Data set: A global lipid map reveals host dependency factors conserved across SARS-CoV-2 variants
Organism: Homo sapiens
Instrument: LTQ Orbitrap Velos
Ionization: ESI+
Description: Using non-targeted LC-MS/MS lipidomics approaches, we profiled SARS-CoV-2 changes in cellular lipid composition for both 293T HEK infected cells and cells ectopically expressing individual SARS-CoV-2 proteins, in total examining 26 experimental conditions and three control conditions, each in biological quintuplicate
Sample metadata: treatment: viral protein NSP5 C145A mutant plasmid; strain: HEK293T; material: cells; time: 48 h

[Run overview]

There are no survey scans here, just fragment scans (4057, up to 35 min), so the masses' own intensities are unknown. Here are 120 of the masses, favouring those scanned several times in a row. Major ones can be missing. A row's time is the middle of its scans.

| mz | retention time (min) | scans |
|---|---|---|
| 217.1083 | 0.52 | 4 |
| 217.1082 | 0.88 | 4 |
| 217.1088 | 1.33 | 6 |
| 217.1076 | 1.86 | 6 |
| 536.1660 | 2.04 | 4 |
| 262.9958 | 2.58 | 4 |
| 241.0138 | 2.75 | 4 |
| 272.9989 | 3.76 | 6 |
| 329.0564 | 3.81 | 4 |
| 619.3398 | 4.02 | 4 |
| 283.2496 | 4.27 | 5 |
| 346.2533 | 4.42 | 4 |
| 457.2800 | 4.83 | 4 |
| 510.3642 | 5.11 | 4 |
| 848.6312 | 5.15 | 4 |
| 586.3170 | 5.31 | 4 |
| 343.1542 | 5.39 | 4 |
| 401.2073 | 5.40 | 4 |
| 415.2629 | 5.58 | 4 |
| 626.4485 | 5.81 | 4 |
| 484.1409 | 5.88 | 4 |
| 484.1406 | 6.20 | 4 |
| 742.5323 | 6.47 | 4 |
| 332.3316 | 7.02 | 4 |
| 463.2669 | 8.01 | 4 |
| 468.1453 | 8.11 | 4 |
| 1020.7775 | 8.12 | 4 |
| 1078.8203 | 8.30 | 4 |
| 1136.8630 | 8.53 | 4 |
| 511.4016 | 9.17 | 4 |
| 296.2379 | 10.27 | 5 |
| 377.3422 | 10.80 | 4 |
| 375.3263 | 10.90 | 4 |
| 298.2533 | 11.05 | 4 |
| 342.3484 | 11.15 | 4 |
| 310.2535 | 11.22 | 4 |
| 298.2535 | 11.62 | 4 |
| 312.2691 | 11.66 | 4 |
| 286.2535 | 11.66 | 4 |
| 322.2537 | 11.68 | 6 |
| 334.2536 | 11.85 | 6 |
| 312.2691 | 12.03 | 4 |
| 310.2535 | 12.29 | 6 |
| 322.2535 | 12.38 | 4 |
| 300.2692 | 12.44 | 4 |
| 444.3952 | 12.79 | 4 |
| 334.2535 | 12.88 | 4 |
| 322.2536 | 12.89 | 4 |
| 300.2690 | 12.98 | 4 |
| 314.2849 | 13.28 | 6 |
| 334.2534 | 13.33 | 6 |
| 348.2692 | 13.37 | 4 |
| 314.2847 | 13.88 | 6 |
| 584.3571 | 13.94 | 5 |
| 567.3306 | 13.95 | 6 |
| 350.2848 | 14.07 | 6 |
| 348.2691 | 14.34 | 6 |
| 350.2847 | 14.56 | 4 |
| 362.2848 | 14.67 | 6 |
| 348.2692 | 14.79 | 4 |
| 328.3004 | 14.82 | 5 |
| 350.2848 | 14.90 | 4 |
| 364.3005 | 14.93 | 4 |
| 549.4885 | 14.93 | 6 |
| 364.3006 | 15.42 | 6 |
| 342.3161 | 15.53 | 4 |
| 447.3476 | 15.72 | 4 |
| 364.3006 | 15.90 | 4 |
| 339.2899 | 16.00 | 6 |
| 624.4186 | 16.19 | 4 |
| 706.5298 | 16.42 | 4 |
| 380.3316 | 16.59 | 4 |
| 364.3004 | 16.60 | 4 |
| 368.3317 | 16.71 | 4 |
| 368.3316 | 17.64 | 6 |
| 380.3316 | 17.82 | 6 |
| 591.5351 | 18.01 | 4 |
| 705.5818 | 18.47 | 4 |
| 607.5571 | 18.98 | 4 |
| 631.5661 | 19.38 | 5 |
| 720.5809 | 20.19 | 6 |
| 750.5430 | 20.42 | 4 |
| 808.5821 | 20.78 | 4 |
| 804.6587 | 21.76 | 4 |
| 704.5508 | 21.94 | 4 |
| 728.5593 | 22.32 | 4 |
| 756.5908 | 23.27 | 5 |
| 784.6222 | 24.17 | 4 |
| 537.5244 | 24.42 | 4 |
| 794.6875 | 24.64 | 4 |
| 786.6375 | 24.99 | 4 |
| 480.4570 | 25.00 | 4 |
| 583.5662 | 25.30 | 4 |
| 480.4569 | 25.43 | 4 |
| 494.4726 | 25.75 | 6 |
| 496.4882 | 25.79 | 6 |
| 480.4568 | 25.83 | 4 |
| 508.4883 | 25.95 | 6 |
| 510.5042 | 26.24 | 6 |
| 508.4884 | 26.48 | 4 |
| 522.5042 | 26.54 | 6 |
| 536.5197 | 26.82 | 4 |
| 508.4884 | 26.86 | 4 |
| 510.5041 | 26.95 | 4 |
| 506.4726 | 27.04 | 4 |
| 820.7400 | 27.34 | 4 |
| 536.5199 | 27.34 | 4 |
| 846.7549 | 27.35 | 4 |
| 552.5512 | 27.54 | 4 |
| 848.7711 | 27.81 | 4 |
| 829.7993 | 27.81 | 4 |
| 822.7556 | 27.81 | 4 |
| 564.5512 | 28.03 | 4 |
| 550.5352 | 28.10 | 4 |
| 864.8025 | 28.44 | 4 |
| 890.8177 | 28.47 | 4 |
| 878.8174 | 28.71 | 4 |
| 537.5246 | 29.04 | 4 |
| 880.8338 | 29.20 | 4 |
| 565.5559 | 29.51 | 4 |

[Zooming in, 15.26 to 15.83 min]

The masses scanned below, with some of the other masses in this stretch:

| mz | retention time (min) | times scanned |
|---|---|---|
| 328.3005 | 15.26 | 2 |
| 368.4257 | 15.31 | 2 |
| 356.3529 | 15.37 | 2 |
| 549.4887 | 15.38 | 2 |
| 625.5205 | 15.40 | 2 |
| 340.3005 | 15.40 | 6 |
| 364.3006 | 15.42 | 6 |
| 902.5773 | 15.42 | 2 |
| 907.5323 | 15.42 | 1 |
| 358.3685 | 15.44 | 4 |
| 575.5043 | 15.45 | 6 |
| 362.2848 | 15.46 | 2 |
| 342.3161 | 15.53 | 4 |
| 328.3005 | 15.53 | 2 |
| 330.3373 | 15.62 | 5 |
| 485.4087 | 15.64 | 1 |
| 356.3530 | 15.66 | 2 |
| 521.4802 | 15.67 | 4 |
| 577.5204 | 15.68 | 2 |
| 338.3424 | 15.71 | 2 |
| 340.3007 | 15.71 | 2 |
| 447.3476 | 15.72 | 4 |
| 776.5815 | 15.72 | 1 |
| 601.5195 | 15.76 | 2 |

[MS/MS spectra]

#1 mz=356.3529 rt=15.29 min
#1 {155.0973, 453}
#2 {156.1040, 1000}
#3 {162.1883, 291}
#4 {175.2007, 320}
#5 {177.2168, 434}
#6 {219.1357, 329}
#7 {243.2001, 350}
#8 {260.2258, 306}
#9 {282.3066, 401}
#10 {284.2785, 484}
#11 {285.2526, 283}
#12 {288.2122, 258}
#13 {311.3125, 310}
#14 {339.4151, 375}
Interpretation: Ion formula probably C22H46NO2+. Much of the strong signal is not assigned to this ion.

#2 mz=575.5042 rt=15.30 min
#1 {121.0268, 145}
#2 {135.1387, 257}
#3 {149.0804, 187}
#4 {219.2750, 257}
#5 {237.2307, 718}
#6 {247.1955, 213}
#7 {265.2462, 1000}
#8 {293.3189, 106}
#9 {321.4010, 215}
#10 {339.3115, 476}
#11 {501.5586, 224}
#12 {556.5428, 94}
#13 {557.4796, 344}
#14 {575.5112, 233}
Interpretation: Ion formula probably C37H67O4+. A better scan would help confirm this. Much of the strong signal is not assigned to this ion.

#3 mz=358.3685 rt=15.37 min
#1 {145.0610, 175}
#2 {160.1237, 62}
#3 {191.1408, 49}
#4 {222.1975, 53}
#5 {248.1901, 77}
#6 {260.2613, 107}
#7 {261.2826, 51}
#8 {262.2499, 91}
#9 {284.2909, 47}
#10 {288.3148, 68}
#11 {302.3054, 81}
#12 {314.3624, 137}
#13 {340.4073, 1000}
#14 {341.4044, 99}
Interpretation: Ion formula probably C22H48NO2+. Much of the strong signal is not assigned to this ion.

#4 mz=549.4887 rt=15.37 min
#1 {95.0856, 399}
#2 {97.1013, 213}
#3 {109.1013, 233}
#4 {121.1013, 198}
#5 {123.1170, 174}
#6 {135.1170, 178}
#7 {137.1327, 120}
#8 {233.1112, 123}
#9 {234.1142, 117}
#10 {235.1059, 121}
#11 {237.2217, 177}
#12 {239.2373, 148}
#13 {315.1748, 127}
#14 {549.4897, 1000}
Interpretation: C35H65O4+; most likely C35H66O5 as [M+H-H2O]+. No structure assigned. (p = 0.89). Likely class: Glycerolipids.
Annotated peaks: 95.0856 C7H11+; 97.1013 C7H13+; 109.1013 C8H13+; 121.1013 C9H13+; 123.1170 C9H15+; 135.1170 C10H15+; 137.1327 C10H17+; 237.2217 C16H29O+; 239.2373 C16H31O+; 549.4897 C35H65O4+ (precursor)

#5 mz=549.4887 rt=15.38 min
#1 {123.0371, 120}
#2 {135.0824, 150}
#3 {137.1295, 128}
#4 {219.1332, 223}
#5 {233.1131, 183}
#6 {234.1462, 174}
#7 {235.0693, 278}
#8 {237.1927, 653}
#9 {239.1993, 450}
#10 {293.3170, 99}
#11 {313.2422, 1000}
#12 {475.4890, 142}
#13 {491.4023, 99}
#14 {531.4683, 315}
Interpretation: Ion formula C35H65O4+; adduct and structure open. A better scan would help confirm this. Much of the strong signal is not assigned to this ion.

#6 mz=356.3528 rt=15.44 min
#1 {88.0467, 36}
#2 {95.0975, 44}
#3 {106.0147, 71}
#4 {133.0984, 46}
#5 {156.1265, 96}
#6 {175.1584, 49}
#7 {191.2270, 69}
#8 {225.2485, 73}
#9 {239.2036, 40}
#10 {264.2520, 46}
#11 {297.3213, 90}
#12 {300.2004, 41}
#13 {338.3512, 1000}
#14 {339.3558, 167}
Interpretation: Ion formula probably C22H46NO2+. Much of the strong signal is not assigned to this ion.

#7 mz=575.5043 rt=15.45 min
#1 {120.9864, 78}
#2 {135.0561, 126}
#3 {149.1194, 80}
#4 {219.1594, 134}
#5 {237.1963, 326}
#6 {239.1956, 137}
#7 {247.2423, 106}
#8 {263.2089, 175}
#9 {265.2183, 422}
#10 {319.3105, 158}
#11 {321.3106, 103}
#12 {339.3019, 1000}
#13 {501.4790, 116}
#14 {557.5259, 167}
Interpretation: Ion formula probably C37H67O4+. A better scan would help confirm this. Much of the strong signal is not assigned to this ion.

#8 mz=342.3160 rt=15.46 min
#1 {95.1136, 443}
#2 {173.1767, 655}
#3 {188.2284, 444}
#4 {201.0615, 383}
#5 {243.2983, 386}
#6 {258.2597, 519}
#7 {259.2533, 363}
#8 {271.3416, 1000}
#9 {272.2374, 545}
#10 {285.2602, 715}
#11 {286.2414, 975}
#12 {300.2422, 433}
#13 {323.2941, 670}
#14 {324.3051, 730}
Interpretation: Mass differences fit H2O to 324.3051.

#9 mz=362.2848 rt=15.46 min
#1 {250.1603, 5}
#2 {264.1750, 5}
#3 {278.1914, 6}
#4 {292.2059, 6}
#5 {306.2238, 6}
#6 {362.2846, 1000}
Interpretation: C26H36N+; most likely C26H35N as [M+H]+. No structure assigned. (p = 0.75).
Annotated peaks: 250.1603 C18H20N+; 264.1750 C19H22N+ (C7H14 lost); 278.1914 C20H24N+ (C6H12 lost); 292.2059 C21H26N+ (C5H10 lost); 362.2846 C26H36N+ (precursor)

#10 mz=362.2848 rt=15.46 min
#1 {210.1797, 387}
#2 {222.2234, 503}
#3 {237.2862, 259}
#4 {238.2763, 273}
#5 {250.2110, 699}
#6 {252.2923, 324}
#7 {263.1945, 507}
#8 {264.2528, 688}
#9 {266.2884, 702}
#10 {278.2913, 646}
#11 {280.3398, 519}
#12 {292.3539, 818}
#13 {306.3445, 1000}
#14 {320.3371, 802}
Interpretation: Ion formula C26H36N+; adduct and structure open. A better scan would help confirm this. Much of the strong signal is not assigned to this ion.

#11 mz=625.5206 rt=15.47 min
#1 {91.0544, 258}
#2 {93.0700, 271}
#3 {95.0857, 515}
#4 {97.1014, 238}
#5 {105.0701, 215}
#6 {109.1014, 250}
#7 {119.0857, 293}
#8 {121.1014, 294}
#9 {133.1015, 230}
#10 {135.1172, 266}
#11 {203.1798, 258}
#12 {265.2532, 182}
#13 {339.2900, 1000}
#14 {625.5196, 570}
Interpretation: C41H69O4+; most likely C41H70O5 as [M+H-H2O]+. No structure assigned. (p = 0.98). Likely class: Glycerolipids.
Annotated peaks: 91.0544 C7H7+; 93.0700 C7H9+; 95.0857 C7H11+; 97.1014 C7H13+; 105.0701 C8H9+; 109.1014 C8H13+; 119.0857 C9H11+; 121.1014 C9H13+; 133.1015 C10H13+; 135.1172 C10H15+; 203.1798 C15H23+; 265.2532 C18H33O+; 339.2900 C21H39O3+; 625.5196 C41H69O4+ (precursor)

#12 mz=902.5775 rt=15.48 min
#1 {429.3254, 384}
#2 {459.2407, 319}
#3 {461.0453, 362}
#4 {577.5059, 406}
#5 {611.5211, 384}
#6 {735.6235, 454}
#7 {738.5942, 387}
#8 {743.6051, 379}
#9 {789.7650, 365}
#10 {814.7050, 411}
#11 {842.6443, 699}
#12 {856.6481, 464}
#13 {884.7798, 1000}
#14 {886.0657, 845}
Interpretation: Ion formula probably C47H85NO13P+. A better scan would help confirm this.

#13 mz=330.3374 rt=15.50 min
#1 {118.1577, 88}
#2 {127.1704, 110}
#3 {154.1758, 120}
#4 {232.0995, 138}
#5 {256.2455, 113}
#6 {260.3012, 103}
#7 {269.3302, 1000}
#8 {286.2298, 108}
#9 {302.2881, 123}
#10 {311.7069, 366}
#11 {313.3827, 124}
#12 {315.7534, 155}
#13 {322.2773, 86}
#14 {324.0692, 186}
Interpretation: Ion formula probably C20H44NO2+. Much of the strong signal is not assigned to this ion.

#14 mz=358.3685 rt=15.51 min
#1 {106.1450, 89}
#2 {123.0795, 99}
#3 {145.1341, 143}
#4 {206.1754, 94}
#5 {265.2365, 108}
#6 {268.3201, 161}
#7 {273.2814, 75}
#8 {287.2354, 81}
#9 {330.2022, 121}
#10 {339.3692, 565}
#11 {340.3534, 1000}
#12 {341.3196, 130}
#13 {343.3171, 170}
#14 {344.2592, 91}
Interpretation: Ion formula probably C22H48NO2+.

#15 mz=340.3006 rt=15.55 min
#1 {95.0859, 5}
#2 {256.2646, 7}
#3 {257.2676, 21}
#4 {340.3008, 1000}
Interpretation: Ion formula C24H38N+; adduct and structure open. A better scan would help confirm this.

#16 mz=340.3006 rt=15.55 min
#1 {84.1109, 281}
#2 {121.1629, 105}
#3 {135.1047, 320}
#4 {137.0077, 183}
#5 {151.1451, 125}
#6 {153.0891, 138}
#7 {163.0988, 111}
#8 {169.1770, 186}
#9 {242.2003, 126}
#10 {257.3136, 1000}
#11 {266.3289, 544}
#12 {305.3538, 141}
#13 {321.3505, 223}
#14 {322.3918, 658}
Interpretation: Ion formula C24H38N+; adduct and structure open. A better scan would help confirm this. Much of the strong signal is not assigned to this ion.

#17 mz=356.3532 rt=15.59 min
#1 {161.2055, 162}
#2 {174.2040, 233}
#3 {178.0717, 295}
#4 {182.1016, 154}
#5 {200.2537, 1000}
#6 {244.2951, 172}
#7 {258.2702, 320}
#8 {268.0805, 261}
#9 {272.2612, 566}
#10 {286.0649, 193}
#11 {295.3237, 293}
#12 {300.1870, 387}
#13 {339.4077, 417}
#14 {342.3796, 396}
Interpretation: Ion formula probably C22H46NO2+. Much of the strong signal is not assigned to this ion.

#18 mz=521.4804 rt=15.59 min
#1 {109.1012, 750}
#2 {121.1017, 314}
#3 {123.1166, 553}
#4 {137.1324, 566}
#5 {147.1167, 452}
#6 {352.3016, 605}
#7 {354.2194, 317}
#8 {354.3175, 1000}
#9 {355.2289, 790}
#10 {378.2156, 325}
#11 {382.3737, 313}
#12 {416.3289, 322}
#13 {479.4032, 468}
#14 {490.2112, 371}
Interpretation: Low-mass fragments fit 147.1167 C11H15+, 137.1324 C10H17+, 123.1166 C9H15+, 121.1017 C9H13+, 109.1012 C8H13+.

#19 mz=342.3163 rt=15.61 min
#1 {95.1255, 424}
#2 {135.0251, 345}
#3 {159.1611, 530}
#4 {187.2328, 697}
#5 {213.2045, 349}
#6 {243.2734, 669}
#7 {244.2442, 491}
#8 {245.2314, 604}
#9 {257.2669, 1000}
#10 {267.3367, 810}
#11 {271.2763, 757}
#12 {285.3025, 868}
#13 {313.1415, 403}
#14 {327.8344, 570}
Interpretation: Unassigned.

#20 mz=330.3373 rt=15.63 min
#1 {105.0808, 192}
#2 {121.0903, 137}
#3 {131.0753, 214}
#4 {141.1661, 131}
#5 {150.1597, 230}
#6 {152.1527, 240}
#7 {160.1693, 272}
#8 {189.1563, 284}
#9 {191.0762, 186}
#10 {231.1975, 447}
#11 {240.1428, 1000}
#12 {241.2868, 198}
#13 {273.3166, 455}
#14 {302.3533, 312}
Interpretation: Ion formula probably C20H44NO2+. Much of the strong signal is not assigned to this ion.

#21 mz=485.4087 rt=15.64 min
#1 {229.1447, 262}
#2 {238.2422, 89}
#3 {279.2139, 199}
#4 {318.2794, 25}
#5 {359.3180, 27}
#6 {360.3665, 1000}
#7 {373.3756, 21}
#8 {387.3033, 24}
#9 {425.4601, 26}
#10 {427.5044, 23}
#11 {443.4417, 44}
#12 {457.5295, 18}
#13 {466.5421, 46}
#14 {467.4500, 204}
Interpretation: Ion formula probably C29H54N2NaO2+. Another ion of the same compound would help confirm this.

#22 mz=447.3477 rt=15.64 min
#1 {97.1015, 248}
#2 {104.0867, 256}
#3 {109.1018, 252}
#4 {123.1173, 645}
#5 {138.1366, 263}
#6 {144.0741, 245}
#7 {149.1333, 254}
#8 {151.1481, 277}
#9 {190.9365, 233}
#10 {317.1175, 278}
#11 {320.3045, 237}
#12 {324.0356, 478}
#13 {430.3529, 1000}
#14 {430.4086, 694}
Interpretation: Ion formula probably C28H47O4+. A better scan would help confirm this.

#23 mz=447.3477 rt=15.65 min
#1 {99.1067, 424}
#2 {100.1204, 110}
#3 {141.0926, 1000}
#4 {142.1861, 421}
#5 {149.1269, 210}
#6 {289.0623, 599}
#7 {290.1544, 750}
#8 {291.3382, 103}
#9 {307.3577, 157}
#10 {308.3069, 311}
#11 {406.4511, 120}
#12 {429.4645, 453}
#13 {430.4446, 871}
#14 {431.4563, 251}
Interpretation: Ion formula C28H47O4+; adduct and structure open. A better scan would help confirm this. Much of the strong signal is not assigned to this ion.

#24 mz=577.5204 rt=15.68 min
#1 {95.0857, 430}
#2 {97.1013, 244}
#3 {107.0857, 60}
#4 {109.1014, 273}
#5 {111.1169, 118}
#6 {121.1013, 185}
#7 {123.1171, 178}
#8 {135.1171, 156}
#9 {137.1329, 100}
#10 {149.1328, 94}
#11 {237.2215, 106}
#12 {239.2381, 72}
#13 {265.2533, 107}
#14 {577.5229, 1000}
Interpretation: Ion formula C37H69O4+; adduct and structure open. (p = 1.00). Likely class: Glycerolipids.
Annotated peaks: 95.0857 C7H11+; 97.1013 C7H13+; 107.0857 C8H11+; 109.1014 C8H13+; 111.1169 C8H15+; 121.1013 C9H13+; 123.1171 C9H15+; 135.1171 C10H15+; 137.1329 C10H17+; 149.1328 C11H17+; 237.2215 C16H29O+; 239.2381 C16H31O+; 265.2533 C18H33O+; 577.5229 C37H69O4+ (precursor)

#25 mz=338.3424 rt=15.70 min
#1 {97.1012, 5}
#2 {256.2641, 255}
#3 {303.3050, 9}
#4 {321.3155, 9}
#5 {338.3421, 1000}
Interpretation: C22H44NO+; most likely C22H43NO as [M+H]+. No structure assigned. (p = 0.75).
Annotated peaks: 256.2641 C16H34NO+ (C6H10 lost); 338.3421 C22H44NO+ (precursor)
Chance of each structure for C22H43NO [M+H]+: N-cyclohexylhexadecanamide, CCCCCCCCCCCCCCCC(=O)NC1CCCCC1: 11%; other: 89%

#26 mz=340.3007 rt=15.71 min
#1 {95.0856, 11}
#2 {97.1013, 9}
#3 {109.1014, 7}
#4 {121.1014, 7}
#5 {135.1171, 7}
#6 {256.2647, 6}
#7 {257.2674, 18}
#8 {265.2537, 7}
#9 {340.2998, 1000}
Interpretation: Ion formula probably C24H38N+. A better scan would help confirm this. (p = 0.88).
Annotated peaks: 95.0856 C7H11+; 97.1013 C7H13+; 109.1014 C8H13+; 121.1014 C9H13+; 135.1171 C10H15+; 340.2998 C24H38N+ (precursor)

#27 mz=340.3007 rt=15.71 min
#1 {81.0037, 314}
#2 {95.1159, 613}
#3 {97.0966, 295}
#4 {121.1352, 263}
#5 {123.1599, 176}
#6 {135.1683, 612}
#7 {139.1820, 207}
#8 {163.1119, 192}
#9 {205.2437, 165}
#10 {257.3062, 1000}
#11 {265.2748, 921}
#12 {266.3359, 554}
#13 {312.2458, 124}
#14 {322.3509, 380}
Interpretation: Ion formula probably C24H38N+. A better scan would help confirm this. Much of the strong signal is not assigned to this ion.

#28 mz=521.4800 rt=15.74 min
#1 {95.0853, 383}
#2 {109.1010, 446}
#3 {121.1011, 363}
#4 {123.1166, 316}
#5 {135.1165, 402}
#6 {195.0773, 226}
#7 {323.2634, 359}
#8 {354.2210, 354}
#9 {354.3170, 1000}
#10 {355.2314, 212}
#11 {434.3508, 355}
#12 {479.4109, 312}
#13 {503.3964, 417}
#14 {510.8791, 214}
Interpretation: Low-mass fragments fit 135.1165 C10H15+, 123.1166 C9H15+, 121.1011 C9H13+, 109.1010 C8H13+, 95.0853 C7H11+.

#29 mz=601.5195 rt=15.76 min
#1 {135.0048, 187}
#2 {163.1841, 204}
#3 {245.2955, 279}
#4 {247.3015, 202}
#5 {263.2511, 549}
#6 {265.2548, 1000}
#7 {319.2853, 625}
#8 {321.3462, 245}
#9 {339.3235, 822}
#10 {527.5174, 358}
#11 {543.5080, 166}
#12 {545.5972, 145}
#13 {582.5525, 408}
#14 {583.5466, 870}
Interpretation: Ion formula probably C39H69O4+. A better scan would help confirm this. Much of the strong signal is not assigned to this ion.

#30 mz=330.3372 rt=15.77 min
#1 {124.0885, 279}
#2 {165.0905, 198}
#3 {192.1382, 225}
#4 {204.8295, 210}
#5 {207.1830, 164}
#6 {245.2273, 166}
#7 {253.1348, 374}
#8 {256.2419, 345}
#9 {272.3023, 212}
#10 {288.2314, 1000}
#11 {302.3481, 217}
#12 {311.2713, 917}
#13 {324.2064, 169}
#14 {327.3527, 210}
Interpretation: Ion formula probably C20H44NO2+. Much of the strong signal is not assigned to this ion.

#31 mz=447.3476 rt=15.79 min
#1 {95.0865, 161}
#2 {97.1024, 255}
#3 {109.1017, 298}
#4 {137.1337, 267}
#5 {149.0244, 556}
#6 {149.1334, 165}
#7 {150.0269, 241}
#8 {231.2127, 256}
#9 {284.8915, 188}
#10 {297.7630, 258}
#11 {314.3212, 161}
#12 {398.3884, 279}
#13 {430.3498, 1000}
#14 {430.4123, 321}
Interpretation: Ion formula probably C28H47O4+.

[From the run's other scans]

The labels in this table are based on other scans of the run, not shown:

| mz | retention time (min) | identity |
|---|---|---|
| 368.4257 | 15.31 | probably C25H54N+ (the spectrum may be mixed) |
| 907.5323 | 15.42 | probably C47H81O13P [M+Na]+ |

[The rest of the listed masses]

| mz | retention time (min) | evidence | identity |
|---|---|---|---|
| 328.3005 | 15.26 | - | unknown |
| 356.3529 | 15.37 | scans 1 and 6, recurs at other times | tentatively C22H46NO2+ (the spectrum may be mixed) (perhaps background, or a peak's tail) |
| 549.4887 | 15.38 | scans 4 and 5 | probably C35H66O5 [M+H-H2O]+ |
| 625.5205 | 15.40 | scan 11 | probably C41H70O5 [M+H-H2O]+ |
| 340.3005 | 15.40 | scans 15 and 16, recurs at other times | probably C24H38N+ (perhaps background, or a peak's tail) |
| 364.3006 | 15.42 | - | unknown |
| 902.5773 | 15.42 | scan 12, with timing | probably [M+NH4]+ of the molecule that gives 907.5323 (C47H81O13P) |
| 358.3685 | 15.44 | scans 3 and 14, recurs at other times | tentatively C22H48NO2+ (the spectrum may be mixed) (perhaps background, or a peak's tail) |
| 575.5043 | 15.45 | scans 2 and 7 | tentatively C37H67O4+ (the spectrum may be mixed) |
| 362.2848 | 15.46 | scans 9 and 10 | probably C26H35N [M+H]+ |
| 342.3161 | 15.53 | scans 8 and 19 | unknown |
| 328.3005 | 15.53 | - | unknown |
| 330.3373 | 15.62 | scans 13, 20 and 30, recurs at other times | tentatively C20H44NO2+ (the spectrum may be mixed) (perhaps background, or a peak's tail) |
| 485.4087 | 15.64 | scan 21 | tentatively C29H54N2NaO2+ |
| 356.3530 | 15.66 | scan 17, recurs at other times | tentatively C22H46NO2+ (the spectrum may be mixed) (perhaps background, or a peak's tail) |
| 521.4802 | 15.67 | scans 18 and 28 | unknown |
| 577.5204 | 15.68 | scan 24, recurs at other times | C37H69O4+ (perhaps background, or a peak's tail) |
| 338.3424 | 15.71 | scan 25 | probably C22H43NO [M+H]+ |
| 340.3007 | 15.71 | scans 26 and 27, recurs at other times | tentatively C24H38N+ (perhaps background, or a peak's tail) |
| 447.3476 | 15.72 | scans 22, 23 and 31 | tentatively C28H47O4+ |
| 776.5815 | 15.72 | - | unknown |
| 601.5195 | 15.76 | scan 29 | tentatively C39H69O4+ (the spectrum may be mixed) |

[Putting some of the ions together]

- At 15.42 min, 2 masses probably come from one molecule, C47H81O13P: 907.5323 [M+Na]+ and 902.5773 [M+NH4]+.